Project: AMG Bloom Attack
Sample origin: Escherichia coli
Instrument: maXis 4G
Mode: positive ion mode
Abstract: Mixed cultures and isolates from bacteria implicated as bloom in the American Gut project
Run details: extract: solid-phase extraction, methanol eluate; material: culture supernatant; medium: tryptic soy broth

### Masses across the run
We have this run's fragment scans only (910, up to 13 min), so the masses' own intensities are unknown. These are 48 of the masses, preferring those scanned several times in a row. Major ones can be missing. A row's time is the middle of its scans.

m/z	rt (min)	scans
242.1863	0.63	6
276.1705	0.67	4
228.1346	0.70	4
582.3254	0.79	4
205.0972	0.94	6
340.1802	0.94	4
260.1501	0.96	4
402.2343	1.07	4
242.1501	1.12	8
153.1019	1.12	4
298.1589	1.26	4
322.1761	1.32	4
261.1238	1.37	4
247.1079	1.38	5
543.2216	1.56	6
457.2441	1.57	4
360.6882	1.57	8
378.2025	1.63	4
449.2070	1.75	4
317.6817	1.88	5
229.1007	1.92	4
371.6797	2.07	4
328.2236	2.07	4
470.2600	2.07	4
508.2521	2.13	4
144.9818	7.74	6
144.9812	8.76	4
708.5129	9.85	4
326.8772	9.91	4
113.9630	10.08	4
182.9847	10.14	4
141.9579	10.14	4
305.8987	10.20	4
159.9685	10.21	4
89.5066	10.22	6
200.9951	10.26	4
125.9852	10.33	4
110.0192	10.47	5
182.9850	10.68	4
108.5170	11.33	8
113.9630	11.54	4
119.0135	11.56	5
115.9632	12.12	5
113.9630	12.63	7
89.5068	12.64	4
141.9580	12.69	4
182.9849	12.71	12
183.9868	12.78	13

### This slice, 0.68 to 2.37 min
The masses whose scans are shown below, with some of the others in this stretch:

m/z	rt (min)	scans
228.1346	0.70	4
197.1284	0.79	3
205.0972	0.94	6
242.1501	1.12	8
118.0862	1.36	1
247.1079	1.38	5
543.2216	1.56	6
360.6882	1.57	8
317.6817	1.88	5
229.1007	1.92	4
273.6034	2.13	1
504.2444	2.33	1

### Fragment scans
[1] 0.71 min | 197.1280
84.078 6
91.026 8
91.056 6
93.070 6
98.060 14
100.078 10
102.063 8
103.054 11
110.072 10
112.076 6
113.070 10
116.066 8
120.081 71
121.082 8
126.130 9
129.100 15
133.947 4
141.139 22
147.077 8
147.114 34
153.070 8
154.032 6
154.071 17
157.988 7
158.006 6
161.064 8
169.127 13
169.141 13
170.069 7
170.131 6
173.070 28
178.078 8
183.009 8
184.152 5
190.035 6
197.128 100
Composition C10H17N2O2+; not identified further. This scan alone may not settle the call.
Peak formulas, by exact mass:
  93.070: C7H9+
  98.060: C5H8NO+
  103.054: C8H7+
  112.076: C6H10NO+
  113.070: C5H9N2O+
  120.081: C8H10N+
  129.100: C6H13N2O+
  141.139: C8H17N2+
  147.114: C6H15N2O2+
  197.128: C10H17N2O2+ (precursor)

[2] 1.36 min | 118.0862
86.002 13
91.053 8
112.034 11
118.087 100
Tentative composition C5H12NO2+.

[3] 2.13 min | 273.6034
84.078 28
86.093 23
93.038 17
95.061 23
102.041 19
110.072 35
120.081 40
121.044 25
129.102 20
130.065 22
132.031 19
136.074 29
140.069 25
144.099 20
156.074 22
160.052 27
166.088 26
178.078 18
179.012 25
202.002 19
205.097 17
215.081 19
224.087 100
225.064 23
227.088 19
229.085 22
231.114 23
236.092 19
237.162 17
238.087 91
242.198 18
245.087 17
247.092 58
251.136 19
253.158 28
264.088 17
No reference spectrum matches. No formula scored well.

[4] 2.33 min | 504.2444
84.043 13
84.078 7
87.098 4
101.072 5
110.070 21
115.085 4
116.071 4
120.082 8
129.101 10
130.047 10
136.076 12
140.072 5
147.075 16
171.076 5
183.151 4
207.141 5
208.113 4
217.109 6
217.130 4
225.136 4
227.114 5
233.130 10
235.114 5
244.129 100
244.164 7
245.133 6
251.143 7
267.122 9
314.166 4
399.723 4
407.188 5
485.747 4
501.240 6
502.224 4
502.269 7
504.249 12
Likely formula C24H33N5O7 ([M+H]+, ion C24H34N5O7+). This scan alone may not settle the call.
Peak formulas, by exact mass:
  101.072: C4H9N2O+
  110.070: C5H8N3+
  116.071: C5H10NO2+
  120.082: C8H10N+
  129.101: C6H13N2O+
  136.076: C8H10NO+
  140.072: C7H10NO2+
  171.076: C7H11N2O3+
  183.151: C10H19N2O+
  208.113: C15H14N+
  217.130: C8H17N4O3+
  233.130: C18H17+
  244.129: C10H18N3O4+
  244.164: C11H22N3O3+
  251.143: C18H19O+
  407.188: C19H27N4O6+
  504.249: C24H34N5O7+ (precursor)
Candidates for C24H33N5O7 [M+H]+, with the chance of each:
  NC(=O)CCC(NC(=O)C1CCCN1C(=O)C(Cc1ccc(O)cc1)NC(=O)C1CCCN1)C(=O)O (in silico): 19%
  other: 81%

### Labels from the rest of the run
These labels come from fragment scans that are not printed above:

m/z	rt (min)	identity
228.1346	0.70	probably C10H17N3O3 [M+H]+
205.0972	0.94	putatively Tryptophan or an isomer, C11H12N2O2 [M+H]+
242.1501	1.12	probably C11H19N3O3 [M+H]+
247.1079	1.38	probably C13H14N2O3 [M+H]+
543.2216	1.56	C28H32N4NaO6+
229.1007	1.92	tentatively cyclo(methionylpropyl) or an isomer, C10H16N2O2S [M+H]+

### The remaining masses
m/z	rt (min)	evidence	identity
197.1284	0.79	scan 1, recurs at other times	probably C10H17N2O2+ (perhaps background, or a peak's tail)
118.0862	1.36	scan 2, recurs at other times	tentatively C5H12NO2+ (perhaps background, or a peak's tail)
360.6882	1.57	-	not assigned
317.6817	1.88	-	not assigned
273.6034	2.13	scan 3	not assigned
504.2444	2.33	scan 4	probably C24H33N5O7 [M+H]+